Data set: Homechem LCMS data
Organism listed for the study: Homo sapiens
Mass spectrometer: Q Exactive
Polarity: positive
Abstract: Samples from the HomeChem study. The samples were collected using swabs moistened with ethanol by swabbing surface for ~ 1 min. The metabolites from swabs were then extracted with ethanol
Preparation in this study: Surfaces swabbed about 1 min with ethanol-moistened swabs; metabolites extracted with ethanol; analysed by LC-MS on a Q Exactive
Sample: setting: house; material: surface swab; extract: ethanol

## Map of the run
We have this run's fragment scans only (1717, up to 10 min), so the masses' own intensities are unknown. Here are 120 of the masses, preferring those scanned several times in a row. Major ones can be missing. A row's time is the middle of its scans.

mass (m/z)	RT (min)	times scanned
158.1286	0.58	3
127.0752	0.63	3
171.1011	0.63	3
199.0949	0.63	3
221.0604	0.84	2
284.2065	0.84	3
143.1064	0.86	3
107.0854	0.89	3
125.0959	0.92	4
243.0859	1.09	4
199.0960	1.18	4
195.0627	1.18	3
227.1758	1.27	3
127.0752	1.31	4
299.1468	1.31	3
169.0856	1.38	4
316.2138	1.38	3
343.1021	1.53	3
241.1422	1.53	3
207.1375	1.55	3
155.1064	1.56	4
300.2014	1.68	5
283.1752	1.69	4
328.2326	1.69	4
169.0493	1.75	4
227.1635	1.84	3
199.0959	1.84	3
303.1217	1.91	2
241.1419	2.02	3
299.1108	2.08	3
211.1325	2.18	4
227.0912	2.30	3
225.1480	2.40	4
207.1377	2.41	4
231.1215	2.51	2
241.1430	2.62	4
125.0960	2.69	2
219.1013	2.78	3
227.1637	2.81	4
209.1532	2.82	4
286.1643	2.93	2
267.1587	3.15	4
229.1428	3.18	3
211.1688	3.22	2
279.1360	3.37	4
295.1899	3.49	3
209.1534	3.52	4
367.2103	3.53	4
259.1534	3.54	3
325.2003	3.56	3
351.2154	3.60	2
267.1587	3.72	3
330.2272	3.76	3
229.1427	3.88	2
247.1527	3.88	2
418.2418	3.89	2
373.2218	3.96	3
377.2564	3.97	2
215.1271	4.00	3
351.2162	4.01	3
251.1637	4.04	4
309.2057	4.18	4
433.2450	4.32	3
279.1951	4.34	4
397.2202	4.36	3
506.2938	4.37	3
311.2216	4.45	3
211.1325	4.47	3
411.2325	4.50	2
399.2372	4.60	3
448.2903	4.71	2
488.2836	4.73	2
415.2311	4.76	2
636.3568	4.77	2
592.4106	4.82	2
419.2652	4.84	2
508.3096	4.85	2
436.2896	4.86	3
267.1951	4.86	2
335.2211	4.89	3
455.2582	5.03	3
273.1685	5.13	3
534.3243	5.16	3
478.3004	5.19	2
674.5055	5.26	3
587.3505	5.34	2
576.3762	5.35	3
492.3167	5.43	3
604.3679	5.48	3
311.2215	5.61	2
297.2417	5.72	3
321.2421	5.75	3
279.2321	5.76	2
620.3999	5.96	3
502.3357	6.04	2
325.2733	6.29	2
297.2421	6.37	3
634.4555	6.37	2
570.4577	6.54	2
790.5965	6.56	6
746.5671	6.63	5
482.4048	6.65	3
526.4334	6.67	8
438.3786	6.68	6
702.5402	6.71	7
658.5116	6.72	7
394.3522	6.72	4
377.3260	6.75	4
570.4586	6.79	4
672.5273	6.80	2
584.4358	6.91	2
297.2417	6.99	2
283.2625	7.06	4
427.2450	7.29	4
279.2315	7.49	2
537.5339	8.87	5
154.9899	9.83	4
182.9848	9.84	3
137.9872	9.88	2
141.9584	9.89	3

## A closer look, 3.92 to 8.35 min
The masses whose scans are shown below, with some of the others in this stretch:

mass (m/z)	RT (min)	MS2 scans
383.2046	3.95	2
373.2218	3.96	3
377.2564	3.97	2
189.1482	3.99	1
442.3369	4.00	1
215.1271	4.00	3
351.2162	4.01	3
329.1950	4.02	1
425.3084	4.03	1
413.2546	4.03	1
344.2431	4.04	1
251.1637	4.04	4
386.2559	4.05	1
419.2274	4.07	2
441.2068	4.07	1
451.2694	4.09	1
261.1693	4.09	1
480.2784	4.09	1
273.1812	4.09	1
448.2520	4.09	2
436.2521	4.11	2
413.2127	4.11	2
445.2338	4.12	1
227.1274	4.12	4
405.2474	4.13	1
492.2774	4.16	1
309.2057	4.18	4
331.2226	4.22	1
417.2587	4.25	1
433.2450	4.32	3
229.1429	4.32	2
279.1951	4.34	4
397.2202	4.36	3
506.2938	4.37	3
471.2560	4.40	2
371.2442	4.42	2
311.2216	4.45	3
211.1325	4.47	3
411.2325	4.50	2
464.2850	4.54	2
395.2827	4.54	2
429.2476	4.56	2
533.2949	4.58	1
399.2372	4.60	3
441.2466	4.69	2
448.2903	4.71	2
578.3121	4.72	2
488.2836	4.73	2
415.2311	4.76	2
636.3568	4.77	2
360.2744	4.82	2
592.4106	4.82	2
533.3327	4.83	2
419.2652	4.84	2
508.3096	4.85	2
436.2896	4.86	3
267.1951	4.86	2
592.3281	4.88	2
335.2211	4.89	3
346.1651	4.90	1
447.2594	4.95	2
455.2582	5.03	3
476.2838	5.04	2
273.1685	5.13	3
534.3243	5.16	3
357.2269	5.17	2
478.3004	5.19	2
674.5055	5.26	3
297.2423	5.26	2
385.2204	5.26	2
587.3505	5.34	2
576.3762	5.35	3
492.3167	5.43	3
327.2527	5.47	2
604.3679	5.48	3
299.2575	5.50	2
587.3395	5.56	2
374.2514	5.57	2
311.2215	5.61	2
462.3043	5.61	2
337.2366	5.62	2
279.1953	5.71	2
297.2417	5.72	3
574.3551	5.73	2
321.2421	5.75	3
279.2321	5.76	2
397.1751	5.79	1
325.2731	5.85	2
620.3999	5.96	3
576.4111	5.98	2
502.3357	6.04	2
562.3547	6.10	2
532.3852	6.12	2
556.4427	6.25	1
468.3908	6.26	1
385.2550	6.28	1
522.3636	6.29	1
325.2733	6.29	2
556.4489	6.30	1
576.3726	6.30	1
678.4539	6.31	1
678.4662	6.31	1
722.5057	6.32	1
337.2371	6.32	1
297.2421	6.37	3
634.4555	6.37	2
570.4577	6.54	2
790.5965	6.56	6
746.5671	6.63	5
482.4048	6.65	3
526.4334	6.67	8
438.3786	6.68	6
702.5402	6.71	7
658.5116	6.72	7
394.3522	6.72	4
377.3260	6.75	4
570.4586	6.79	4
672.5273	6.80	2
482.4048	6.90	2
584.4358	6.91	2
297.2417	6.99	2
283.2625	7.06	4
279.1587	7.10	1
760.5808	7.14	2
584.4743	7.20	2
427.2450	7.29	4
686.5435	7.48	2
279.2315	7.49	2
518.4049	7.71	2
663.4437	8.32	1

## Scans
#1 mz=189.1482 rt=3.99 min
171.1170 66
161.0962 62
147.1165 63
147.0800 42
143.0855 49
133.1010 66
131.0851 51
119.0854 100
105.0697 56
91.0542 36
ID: Likely formula C10H20O3 ([M+H]+, ion C10H21O3+).

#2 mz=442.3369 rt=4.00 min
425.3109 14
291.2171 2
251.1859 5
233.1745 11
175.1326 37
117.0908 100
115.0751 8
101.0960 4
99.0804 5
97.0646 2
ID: [M+NH4]+ of C21H44O8, probably PPG (7), CC(O)COC(C)COC(C)COC(C)COC(C)COC(C)COC(C)CO. Confidence 0.76. Class: Organooxygen compounds.
Structure candidates for C21H44O8 [M+NH4]+, most likely first: PPG (7), CC(O)COC(C)COC(C)COC(C)COC(C)COC(C)COC(C)CO: 0.76; CC(O)COCC(C)OCC(C)OCC(C)OCC(C)OCC(C)OCC(C)O: 0.04; something else: 0.20
Peaks: 99.0804 C6H11O+; 115.0751 C6H11O2+; 117.0908 C6H13O2+; 175.1326 C9H19O3+; 233.1745 C12H25O4+; 425.3109 C21H45O8+ (loss of NH3)

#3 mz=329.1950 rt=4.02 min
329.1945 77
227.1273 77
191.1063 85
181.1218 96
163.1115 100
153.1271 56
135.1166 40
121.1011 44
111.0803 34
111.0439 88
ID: Candidate ion formulas, none certain: C17H29O6+ 0.87. If C17H29O6+: peaks explained: 227.1273 C12H19O4+, 181.1218 C11H17O2+, 163.1115 C11H15O+, 153.1271 C10H17O+, 135.1166 C10H15+, 121.1011 C9H13+, 111.0803 C7H11O+, 111.0439 C6H7O2+. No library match.

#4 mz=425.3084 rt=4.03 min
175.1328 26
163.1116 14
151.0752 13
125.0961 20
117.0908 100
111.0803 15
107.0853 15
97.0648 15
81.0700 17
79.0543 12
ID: Likely PPG (7), CC(O)COC(C)COC(C)COC(C)COC(C)COC(C)COC(C)CO or a close isomer (C21H44O8, [M+H]+). Confidence 0.81. Class: Organooxygen compounds.
Structure candidates for C21H44O8 [M+H]+, most likely first: PPG (7), CC(O)COC(C)COC(C)COC(C)COC(C)COC(C)COC(C)CO: 0.42; CC(O)C(C)OCC(COC(C)C(C)O)(COC(C)C(C)O)C(O)C(C)C(C)O: 0.04; OCCCOCCCOCCCOCCCOCCCOCCCOCCCO: 0.03; something else: 0.51
Peaks: 79.0543 C6H7+; 81.0700 C6H9+; 97.0648 C6H9O+; 107.0853 C8H11+; 111.0803 C7H11O+; 117.0908 C6H13O2+; 151.0752 C9H11O2+; 163.1116 C11H15O+; 175.1328 C9H19O3+

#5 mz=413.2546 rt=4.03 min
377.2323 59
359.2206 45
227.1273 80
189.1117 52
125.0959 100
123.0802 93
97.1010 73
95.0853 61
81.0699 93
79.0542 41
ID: Low-mass fragments fit 123.0802 C8H11O+, 97.1010 C7H13+, 95.0853 C7H11+, 81.0699 C6H9+, 79.0542 C6H7+. Candidate ion formulas, none certain: C23H33N4O3+ 0.22; C21H38N2O4P+ 0.08. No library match.

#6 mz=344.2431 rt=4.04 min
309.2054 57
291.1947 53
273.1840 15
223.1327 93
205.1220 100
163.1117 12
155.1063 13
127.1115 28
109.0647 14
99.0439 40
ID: Likely formula C18H30O5 ([M+NH4]+, ion C18H34NO5+). Confidence 0.91.
Peaks: 99.0439 C5H7O2+; 109.0647 C7H9O+; 127.1115 C8H15O+; 155.1063 C9H15O2+ (loss of C9H19NO3); 163.1117 C11H15O+; 273.1840 C18H25O2+; 291.1947 C18H27O3+ (loss of 2 H2O + NH3); 309.2054 C18H29O4+ (loss of H2O + NH3)

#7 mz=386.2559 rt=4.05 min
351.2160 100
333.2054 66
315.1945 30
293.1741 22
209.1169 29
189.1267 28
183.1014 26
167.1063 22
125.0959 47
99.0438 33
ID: Low-mass fragments fit 99.0438 C5H7O2+. No confident formula. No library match.

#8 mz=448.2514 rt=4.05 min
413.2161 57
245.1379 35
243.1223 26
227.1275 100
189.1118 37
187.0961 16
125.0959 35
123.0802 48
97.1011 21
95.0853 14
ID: Ion formula probably C21H38NO9+.
Peaks: 95.0853 C7H11+; 97.1011 C7H13+; 123.0802 C8H11O+; 187.0961 C9H15O4+; 189.1118 C9H17O4+; 227.1275 C12H19O4+; 243.1223 C12H19O5+; 245.1379 C12H21O5+; 413.2161 C21H33O8+ (loss of H2O + NH3)

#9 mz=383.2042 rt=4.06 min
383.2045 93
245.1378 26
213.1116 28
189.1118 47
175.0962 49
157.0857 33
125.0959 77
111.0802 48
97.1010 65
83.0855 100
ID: Ion formula probably C20H31O7+. This ion alone may not settle the call. Confidence 0.56.
Peaks: 83.0855 C6H11+; 97.1010 C7H13+; 111.0802 C7H11O+; 157.0857 C8H13O3+; 175.0962 C8H15O4+; 189.1118 C9H17O4+ (loss of C11H14O3); 213.1116 C11H17O4+ (loss of C9H14O3); 245.1378 C12H21O5+ (loss of C8H10O2); 383.2045 C20H31O7+ (precursor)

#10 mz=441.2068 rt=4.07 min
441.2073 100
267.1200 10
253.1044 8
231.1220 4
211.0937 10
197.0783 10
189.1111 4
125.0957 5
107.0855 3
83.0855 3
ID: Ion formula probably C20H34NaO9+.
Peaks: 83.0855 C6H11+; 107.0855 C8H11+; 189.1111 C9H17O4+; 197.0783 C8H14NaO4+; 211.0937 C9H16NaO4+; 231.1220 C11H19O5+; 253.1044 C11H18NaO5+ (loss of C9H16O4); 267.1200 C12H20NaO5+ (loss of C8H14O4); 441.2073 C20H34NaO9+ (precursor)

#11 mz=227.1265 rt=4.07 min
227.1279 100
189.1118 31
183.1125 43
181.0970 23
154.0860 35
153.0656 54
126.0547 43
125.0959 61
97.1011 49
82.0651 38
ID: Ion formula probably C12H19O4+. A better scan would help confirm this.

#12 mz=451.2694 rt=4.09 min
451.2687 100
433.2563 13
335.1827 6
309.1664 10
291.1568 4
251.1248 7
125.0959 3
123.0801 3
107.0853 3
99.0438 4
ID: Low-mass fragments fit 123.0801 C8H11O+, 107.0853 C8H11+, 99.0438 C5H7O2+. No confident formula. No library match.

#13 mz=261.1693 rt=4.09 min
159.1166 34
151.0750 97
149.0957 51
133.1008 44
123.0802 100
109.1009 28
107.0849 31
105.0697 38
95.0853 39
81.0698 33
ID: Likely formula C13H24O5 ([M+H]+, ion C13H25O5+). Confidence 0.91. Class: Fatty Acyls. A better scan would help confirm this.
Structure candidates for C13H24O5 [M+H]+, most likely first: CCOC(=O)CCCCC(O)CCC(=O)OCC (in silico): 0.11; something else: 0.89
Peaks: 81.0698 C6H9+ (loss of C7H16O5); 95.0853 C7H11+ (loss of C6H14O5); 105.0697 C8H9+; 107.0849 C8H11+; 109.1009 C8H13+ (loss of C5H12O5); 123.0802 C8H11O+; 133.1008 C10H13+; 149.0957 C10H13O+; 159.1166 C12H15+

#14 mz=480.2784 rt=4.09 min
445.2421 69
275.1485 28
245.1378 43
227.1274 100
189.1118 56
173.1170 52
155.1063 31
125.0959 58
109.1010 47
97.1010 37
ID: Ion formula probably C22H42NO10+.
Peaks: 97.1010 C7H13+; 109.1010 C8H13+; 155.1063 C9H15O2+; 173.1170 C9H17O3+; 189.1118 C9H17O4+; 227.1274 C12H19O4+; 245.1378 C12H21O5+; 275.1485 C13H23O6+; 445.2421 C22H37O9+ (loss of H2O + NH3)

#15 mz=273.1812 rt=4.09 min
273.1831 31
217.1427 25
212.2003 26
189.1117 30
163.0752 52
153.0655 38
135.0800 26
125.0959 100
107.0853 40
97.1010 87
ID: Candidate ion formulas, none certain: C13H25N2O4+ 0.70. Top candidate: [M+H]+ of C13H24N2O4. If C13H25N2O4+: fragment formulas: 217.1427 C11H21O4+, 189.1117 C9H17O4+, 163.0752 C10H11O2+, 107.0853 C8H11+, 97.1010 C7H13+. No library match.

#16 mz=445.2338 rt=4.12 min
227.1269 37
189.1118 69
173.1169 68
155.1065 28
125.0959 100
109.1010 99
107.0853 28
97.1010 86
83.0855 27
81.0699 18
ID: Ion formula probably C24H38KO5+. This ion alone may not settle the call. Confidence 0.62.
Peaks: 81.0699 C6H9+; 83.0855 C6H11+; 97.1010 C7H13+; 107.0853 C8H11+; 109.1010 C8H13+; 155.1065 C9H15O2+; 173.1169 C9H17O3+; 189.1118 C9H17O4+; 227.1269 C12H19O4+

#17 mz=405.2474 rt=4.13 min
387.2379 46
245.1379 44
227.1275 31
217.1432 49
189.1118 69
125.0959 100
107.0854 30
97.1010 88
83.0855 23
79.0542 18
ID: Ion formula probably C20H37O8+.
Peaks: 79.0542 C6H7+; 83.0855 C6H11+; 97.1010 C7H13+; 107.0854 C8H11+; 189.1118 C9H17O4+; 217.1432 C11H21O4+ (loss of C9H16O4); 227.1275 C12H19O4+ (loss of C8H18O4); 245.1379 C12H21O5+ (loss of C8H16O3); 387.2379 C20H35O7+ (loss of H2O)

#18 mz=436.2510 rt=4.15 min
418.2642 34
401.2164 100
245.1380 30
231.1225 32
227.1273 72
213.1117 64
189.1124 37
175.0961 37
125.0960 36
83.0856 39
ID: Ion formula probably C20H38NO9+.
Peaks: 83.0856 C6H11+; 175.0961 C8H15O4+; 189.1124 C9H17O4+; 213.1117 C11H17O4+; 227.1273 C12H19O4+; 231.1225 C11H19O5+; 245.1380 C12H21O5+ (loss of C8H17NO4); 401.2164 C20H33O8+ (loss of H2O + NH3)

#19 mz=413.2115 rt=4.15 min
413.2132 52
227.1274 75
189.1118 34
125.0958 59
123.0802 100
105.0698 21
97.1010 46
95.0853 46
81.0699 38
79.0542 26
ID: Low-mass fragments fit 123.0802 C8H11O+, 105.0698 C8H9+, 97.1010 C7H13+, 95.0853 C7H11+, 81.0699 C6H9+, 79.0542 C6H7+. Candidate ion formulas, none certain: C16H33N2O10+ 0.23. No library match.

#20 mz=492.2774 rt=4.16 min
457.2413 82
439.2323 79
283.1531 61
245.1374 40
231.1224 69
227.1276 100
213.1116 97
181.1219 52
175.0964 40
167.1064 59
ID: Ion formula probably C23H42NO10+.
Peaks: 167.1064 C10H15O2+; 175.0964 C8H15O4+; 181.1219 C11H17O2+; 213.1116 C11H17O4+; 227.1276 C12H19O4+; 231.1224 C11H19O5+; 245.1374 C12H21O5+; 283.1531 C15H23O5+; 439.2323 C23H35O8+ (loss of 2 H2O + NH3); 457.2413 C23H37O9+ (loss of H2O + NH3)

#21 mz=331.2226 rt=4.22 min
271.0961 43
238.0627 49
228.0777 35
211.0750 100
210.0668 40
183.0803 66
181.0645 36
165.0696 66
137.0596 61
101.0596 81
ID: Low-mass fragments fit 137.0596 C8H9O2+, 101.0596 C5H9O2+. No confident formula. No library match.

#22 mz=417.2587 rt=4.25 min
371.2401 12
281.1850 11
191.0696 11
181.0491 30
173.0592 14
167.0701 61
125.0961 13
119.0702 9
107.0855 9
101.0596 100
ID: Candidate ion formulas, none certain: C20H37N2O7+ 0.59. If C20H37N2O7+: peaks explained: 281.1850 C15H25N2O3+, 191.0696 C11H11O3+, 181.0491 C9H9O4+, 173.0592 C11H9O2+, 167.0701 C9H11O3+, 119.0702 C5H11O3+, 107.0855 C8H11+, 101.0596 C5H9O2+. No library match.

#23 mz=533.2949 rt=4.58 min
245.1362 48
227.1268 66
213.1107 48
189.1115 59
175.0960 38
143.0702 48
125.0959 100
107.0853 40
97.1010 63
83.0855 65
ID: Low-mass fragments fit 143.0702 C7H11O3+, 107.0853 C8H11+, 97.1010 C7H13+, 83.0855 C6H11+. Candidate ion formulas, none certain: C27H41N4O7+ 0.11. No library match.

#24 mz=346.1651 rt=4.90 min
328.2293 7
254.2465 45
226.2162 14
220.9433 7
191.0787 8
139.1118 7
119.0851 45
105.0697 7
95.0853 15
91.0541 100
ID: Likely formula C19H20O5 ([M+NH4]+, ion C19H24NO5+). Confidence 0.88.
Peaks: 91.0541 C7H7+; 95.0853 C7H11+; 105.0697 C8H9+; 119.0851 C9H11+; 139.1118 C9H15O+

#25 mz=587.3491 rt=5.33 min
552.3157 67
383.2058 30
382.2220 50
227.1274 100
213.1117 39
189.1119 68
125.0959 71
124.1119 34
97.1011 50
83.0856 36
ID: Low-mass fragments fit 124.1119 C8H14N+, 97.1011 C7H13+, 83.0856 C6H11+. No confident formula. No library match.

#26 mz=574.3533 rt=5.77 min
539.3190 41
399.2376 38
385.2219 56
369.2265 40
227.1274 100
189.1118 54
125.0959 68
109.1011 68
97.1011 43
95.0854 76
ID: Low-mass fragments fit 109.1011 C8H13+, 97.1011 C7H13+, 95.0854 C7H11+. No confident formula. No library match.

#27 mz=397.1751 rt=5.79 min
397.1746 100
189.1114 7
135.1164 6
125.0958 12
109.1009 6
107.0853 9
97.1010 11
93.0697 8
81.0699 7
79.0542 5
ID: Low-mass fragments fit 135.1164 C10H15+, 109.1009 C8H13+, 107.0853 C8H11+, 97.1010 C7H13+, 93.0697 C7H9+, 81.0699 C6H9+, 79.0542 C6H7+. No confident formula. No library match.

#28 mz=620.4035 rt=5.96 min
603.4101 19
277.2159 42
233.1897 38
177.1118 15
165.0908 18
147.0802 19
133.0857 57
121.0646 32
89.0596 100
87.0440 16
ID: Ion formula probably C28H62NO11S+. A better scan would help confirm this. Confidence 0.74.
Structure candidates for C28H58O11S [M+NH4]+, most likely first: CCCCCCCCCCCCCCOCCOCCOCCOCCOCCOCCOCCOS(=O)(=O)O: 0.44; something else: 0.56
Peaks: 87.0440 C4H7O2+; 89.0596 C4H9O2+; 121.0646 C8H9O+; 133.0857 C6H13O3+; 147.0802 C10H11O+; 165.0908 C10H13O2+; 177.1118 C8H17O4+; 233.1897 C16H25O+; 277.2159 C18H29O2+

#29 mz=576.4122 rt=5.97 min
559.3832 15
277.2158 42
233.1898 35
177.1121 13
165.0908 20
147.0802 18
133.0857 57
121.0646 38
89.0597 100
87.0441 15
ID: [M+NH4]+ of C30H54O9; best candidate, uncertain: Anapoe-X-114, CC(C)(C)CC(C)(C)c1ccc(OCCOCCOCCOCCOCCOCCOCCOCCO)cc1. Confidence 0.52.
Structure candidates for C30H54O9 [M+NH4]+, most likely first: Anapoe-X-114, CC(C)(C)CC(C)(C)c1ccc(OCCOCCOCCOCCOCCOCCOCCOCCO)cc1: 0.52; CCCCCCCCc1ccc(OCCOCCOCCOCCOCCOCCOCCOCCO)cc1: 0.11; something else: 0.37
Peaks: 87.0441 C4H7O2+; 89.0597 C4H9O2+; 121.0646 C8H9O+; 133.0857 C6H13O3+; 147.0802 C10H11O+; 165.0908 C10H13O2+; 177.1121 C8H17O4+; 233.1898 C16H25O+; 277.2158 C18H29O2+; 559.3832 C30H55O9+ (loss of NH3)

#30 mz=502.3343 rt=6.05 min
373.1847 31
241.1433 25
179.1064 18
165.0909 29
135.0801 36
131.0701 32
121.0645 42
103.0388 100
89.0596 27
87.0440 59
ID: [M+NH4]+ of C26H44O8; best candidate, uncertain: CC(C)(C)CC(C)(C)c1ccc(OCCOCCOCCOCCOCCOCC(=O)O)cc1. Confidence 0.59.
Structure candidates for C26H44O8 [M+NH4]+, most likely first: CC(C)(C)CC(C)(C)c1ccc(OCCOCCOCCOCCOCCOCC(=O)O)cc1: 0.59; CCCCCCCCc1ccc(OCCOCCOCCOCCOCCOCC(=O)O)cc1: 0.12; CCCCCC(C)(C)c1ccc(OCCOCCOCCOCCOCCOCC(=O)O)cc1: 0.03; something else: 0.26
Peaks: 87.0440 C4H7O2+; 89.0596 C4H9O2+; 103.0388 C4H7O3+; 121.0645 C8H9O+; 131.0701 C6H11O3+; 165.0909 C10H13O2+; 179.1064 C11H15O2+; 241.1433 C13H21O4+; 373.1847 C18H29O8+ (loss of C8H19N)

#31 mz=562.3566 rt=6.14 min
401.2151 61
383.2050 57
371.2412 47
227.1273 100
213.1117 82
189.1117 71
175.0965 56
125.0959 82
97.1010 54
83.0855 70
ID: Ion formula probably C28H52NO10+.
Peaks: 83.0855 C6H11+; 97.1010 C7H13+; 175.0965 C8H15O4+; 189.1117 C9H17O4+; 213.1117 C11H17O4+; 227.1273 C12H19O4+; 371.2412 C20H35O6+ (loss of C8H17NO4); 401.2151 C20H33O8+ (loss of C8H19NO2)

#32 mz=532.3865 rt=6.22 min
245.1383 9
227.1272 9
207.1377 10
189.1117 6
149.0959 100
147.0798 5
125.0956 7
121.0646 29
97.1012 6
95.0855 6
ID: Low-mass fragments fit 149.0959 C10H13O+, 121.0646 C8H9O+, 97.1012 C7H13+, 95.0855 C7H11+. No confident formula. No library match.

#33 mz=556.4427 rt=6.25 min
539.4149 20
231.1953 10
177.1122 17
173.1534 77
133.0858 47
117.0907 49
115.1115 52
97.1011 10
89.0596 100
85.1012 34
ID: [M+NH4]+ of C28H58O9; a weak lead is Octaethylene glycol monododecyl ether, CCCCCCCCCCCCOCCOCCOCCOCCOCCOCCOCCOCCO or something close to it. Confidence 0.60. Class: Organooxygen compounds. A better scan would help confirm this.
Peaks: 85.1012 C6H13+; 89.0596 C4H9O2+; 97.1011 C7H13+; 115.1115 C7H15O+; 117.0907 C6H13O2+; 133.0858 C6H13O3+; 173.1534 C10H21O2+; 177.1122 C8H17O4+; 231.1953 C13H27O3+; 539.4149 C28H59O9+ (loss of NH3)

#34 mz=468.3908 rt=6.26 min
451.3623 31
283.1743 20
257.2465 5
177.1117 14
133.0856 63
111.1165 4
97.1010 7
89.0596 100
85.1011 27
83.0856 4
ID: Likely formula C24H50O7 ([M+NH4]+, ion C24H54NO7+). Confidence 0.81. Class: Organooxygen compounds.
Structure candidates for C24H50O7 [M+NH4]+, most likely first: Hexaethylene glycol monododecyl ether, CCCCCCCCCCCCOCCOCCOCCOCCOCCOCCO: 0.38; CCCCCCCCCCC(C)OCCOCCOCCOCCOCCOCCO (in silico): 0.05; something else: 0.57
Peaks: 83.0856 C6H11+; 85.1011 C6H13+; 97.1010 C7H13+; 111.1165 C8H15+; 257.2465 C16H33O2+; 283.1743 C12H27O7+ (loss of C12H27N); 451.3623 C24H51O7+ (loss of NH3)

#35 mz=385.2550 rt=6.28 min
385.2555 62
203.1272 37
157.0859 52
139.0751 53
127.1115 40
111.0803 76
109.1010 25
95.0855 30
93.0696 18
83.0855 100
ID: Likely formula C19H38O6 ([M+Na]+, ion C19H38NaO6+). This ion alone may not settle the call. Confidence 0.76.
Peaks: 83.0855 C6H11+; 93.0696 C7H9+; 95.0855 C7H11+; 109.1010 C8H13+; 111.0803 C7H11O+; 127.1115 C8H15O+; 139.0751 C8H11O2+; 157.0859 C8H13O3+; 203.1272 C10H19O4+ (loss of C9H19NaO2); 385.2555 C19H38NaO6+ (precursor)

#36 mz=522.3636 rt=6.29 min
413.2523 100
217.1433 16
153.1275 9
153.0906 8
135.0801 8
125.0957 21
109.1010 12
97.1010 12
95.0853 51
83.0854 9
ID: Ion formula probably C26H52NO9+. Confidence 0.53.
Peaks: 83.0854 C6H11+; 95.0853 C7H11+; 97.1010 C7H13+; 109.1010 C8H13+; 153.0906 C9H13O2+; 153.1275 C10H17O+; 217.1433 C11H21O4+

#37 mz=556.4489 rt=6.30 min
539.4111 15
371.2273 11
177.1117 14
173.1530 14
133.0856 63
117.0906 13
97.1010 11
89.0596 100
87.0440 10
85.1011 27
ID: Low-mass fragments fit 133.0856 C6H13O3+, 117.0906 C6H13O2+, 97.1010 C7H13+, 89.0596 C4H9O2+, 87.0440 C4H7O2+, 85.1011 C6H13+. Commonly read as 133.0856 (polyethylene glycol unit), 89.0596 (polyethylene glycol unit), though other structures fit. No confident formula. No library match.

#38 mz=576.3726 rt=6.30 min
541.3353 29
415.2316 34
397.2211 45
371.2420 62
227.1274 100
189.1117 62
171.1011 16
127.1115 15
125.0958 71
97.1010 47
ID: Ion formula probably C29H54NO10+.
Peaks: 97.1010 C7H13+; 127.1115 C8H15O+; 171.1011 C9H15O3+; 189.1117 C9H17O4+; 227.1274 C12H19O4+; 371.2420 C20H35O6+; 415.2316 C21H35O8+ (loss of C8H19NO2); 541.3353 C29H49O9+ (loss of H2O + NH3)

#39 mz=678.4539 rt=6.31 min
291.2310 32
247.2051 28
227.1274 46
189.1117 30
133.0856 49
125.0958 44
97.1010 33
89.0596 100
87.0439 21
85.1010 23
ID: Low-mass fragments fit 133.0856 C6H13O3+, 97.1010 C7H13+, 89.0596 C4H9O2+, 87.0439 C4H7O2+, 85.1010 C6H13+. Commonly read as 133.0856 (polyethylene glycol unit), 89.0596 (polyethylene glycol unit), though other structures fit. Candidate ion formulas, none certain: C38H64NO9+ 0.21. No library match.

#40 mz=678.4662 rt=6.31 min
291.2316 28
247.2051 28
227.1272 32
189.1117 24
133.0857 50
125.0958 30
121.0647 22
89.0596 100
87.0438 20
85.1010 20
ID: Low-mass fragments fit 133.0857 C6H13O3+, 121.0647 C8H9O+, 89.0596 C4H9O2+, 87.0438 C4H7O2+, 85.1010 C6H13+. Commonly read as 133.0857 (polyethylene glycol unit), 89.0596 (polyethylene glycol unit), though other structures fit. No confident formula. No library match.

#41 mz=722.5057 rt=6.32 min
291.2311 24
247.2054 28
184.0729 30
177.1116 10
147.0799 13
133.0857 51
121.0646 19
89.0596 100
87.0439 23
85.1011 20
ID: Low-mass fragments fit 133.0857 C6H13O3+, 121.0646 C8H9O+, 89.0596 C4H9O2+, 87.0439 C4H7O2+, 85.1011 C6H13+. Commonly read as 133.0857 (polyethylene glycol unit), 89.0596 (polyethylene glycol unit), though other structures fit. No confident formula. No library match.

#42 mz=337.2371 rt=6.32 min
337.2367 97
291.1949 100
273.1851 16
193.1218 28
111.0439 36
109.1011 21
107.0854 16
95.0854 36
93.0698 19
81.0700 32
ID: Ion formula C20H33O4+; adduct and structure open. Confidence 1.00.
Peaks: 81.0700 C6H9+; 93.0698 C7H9+; 95.0854 C7H11+; 107.0854 C8H11+; 109.1011 C8H13+; 111.0439 C6H7O2+; 193.1218 C12H17O2+ (loss of C8H16O2); 273.1851 C18H25O2+; 291.1949 C18H27O3+ (loss of C2H6O); 337.2367 C20H33O4+ (precursor)

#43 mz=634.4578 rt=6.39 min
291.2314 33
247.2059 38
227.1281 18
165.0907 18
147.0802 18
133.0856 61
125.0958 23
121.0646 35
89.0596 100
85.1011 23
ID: Low-mass fragments fit 133.0856 C6H13O3+, 121.0646 C8H9O+, 89.0596 C4H9O2+, 85.1011 C6H13+. Commonly read as 133.0856 (polyethylene glycol unit), 89.0596 (polyethylene glycol unit), though other structures fit. No confident formula. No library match.

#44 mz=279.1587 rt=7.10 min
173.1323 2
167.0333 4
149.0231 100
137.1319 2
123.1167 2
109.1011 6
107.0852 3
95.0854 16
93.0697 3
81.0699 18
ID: Likely formula C16H22O4 ([M+H]+, ion C16H23O4+). Confidence 0.95.
Peaks: 81.0699 C6H9+ (loss of C10H14O4); 95.0854 C7H11+ (loss of C9H12O4); 109.1011 C8H13+ (loss of C8H10O4); 149.0231 C8H5O3+ (loss of C8H18O)

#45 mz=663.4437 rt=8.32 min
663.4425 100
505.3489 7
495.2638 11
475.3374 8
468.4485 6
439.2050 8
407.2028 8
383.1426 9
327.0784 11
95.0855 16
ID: Ion formula probably C36H64NaO9+. This ion alone may not settle the call.

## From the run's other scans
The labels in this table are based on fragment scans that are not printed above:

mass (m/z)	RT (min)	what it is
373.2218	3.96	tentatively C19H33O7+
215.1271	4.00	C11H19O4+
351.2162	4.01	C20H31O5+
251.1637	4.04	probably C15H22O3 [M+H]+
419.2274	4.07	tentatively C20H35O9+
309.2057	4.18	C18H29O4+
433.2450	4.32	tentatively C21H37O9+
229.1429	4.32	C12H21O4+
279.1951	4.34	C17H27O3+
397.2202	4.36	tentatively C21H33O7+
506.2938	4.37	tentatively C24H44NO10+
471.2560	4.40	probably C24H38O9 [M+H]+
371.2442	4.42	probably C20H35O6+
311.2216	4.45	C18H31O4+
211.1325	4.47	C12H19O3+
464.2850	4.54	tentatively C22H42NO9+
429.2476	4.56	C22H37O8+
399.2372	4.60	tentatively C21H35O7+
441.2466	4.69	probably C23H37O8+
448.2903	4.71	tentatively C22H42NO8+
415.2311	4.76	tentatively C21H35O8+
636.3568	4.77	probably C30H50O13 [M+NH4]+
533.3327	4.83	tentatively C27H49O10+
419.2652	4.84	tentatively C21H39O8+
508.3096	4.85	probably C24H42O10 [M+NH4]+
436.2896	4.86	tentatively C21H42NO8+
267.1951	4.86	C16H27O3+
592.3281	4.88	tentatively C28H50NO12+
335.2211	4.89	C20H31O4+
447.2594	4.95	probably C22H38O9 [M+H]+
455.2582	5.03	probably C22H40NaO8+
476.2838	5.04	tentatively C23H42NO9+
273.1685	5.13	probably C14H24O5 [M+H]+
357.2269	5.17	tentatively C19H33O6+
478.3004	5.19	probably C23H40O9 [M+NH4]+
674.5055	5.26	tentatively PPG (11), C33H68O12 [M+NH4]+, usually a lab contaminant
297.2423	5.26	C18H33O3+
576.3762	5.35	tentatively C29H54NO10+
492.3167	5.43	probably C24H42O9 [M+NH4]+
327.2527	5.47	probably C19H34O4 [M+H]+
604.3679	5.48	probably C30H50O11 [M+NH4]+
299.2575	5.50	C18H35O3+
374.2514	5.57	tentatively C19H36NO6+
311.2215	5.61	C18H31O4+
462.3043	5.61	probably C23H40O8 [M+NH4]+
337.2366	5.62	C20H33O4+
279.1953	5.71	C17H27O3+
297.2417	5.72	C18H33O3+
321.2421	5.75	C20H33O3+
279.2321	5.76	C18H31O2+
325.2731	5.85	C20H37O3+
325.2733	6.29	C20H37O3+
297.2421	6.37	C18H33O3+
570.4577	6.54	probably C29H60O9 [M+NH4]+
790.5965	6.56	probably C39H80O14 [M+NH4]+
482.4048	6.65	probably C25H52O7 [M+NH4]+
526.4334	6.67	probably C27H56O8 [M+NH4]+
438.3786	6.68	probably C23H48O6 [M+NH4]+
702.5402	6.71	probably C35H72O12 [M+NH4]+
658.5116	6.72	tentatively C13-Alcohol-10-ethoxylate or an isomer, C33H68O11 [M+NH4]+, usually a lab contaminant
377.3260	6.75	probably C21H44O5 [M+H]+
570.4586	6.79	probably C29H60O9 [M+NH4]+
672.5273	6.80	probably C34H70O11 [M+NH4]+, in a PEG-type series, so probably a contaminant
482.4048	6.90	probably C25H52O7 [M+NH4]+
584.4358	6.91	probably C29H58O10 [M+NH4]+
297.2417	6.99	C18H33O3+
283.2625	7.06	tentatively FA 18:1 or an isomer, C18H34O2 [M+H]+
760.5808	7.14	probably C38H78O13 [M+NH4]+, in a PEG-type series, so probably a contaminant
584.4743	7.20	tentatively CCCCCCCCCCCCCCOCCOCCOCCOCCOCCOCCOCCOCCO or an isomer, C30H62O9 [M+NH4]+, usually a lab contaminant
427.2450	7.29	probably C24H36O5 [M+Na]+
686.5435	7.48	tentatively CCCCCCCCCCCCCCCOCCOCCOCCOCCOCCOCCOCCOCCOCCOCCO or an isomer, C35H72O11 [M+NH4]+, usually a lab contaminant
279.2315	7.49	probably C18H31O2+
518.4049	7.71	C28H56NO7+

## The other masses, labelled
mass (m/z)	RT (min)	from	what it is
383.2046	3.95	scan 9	tentatively C20H31O7+
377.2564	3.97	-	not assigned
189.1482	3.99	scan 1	probably C10H20O3 [M+H]+
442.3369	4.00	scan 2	likely PPG (7), C21H44O8 [M+NH4]+, usually a lab contaminant
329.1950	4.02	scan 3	not assigned
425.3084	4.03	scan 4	likely PPG (7) or an isomer, C21H44O8 [M+H]+, usually a lab contaminant
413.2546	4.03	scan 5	not assigned
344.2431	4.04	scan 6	probably C18H30O5 [M+NH4]+
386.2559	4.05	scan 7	not assigned
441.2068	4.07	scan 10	tentatively C20H34NaO9+
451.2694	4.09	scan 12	not assigned
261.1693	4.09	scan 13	probably C13H24O5 [M+H]+
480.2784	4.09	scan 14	tentatively C22H42NO10+
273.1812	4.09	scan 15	not assigned
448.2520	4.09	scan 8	tentatively C21H38NO9+
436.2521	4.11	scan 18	tentatively C20H38NO9+
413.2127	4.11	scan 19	not assigned
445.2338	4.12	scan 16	tentatively C24H38KO5+
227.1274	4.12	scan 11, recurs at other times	tentatively C12H19O4+ (perhaps background, or a peak's tail)
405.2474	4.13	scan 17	tentatively C20H37O8+
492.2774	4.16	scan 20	tentatively C23H42NO10+
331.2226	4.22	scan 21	not assigned
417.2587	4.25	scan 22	not assigned
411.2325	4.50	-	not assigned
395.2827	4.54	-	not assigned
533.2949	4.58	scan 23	not assigned
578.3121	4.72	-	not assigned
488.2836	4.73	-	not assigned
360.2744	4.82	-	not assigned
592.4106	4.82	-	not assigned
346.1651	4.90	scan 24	probably C19H20O5 [M+NH4]+
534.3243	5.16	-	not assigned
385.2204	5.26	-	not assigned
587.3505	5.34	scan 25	not assigned
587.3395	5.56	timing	probably [M+H]+ of the molecule that gives 604.3679 (C30H50O11)
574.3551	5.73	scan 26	not assigned
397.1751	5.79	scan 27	not assigned
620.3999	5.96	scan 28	tentatively C28H62NO11S+
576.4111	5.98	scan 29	tentatively Anapoe-X-114, C30H54O9 [M+NH4]+, usually a lab contaminant
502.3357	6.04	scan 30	tentatively CC(C)(C)CC(C)(C)c1ccc(OCCOCCOCCOCCOCCOCC(=O)O)cc1, C26H44O8 [M+NH4]+, usually a lab contaminant
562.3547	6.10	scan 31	tentatively C28H52NO10+
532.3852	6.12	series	probably a PEG-type polymer or detergent, in a series with steps of C2H4O
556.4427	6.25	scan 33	tentatively Octaethylene glycol monododecyl ether or an isomer, C28H58O9 [M+NH4]+, usually a lab contaminant
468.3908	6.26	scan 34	probably C24H50O7 [M+NH4]+
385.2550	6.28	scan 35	probably C19H38O6 [M+Na]+
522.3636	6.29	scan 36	tentatively C26H52NO9+
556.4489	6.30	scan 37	not assigned
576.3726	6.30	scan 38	tentatively C29H54NO10+
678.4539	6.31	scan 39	not assigned
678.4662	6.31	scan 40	not assigned
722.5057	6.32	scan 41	not assigned
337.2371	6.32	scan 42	C20H33O4+
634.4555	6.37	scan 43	not assigned
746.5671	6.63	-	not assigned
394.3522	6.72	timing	probably [M+NH4]+ of the molecule that gives 377.3260 (C21H44O5)
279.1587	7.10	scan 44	probably C16H22O4 [M+H]+
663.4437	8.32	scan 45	tentatively C36H64NaO9+

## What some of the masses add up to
- At 5.48 min, 2 masses probably come from one molecule, C30H50O11: 604.3679 [M+NH4]+ and 587.3395 [M+H]+.
- At 6.75 min, 2 masses probably come from one molecule, C21H44O5: 377.3260 [M+H]+ and 394.3522 [M+NH4]+.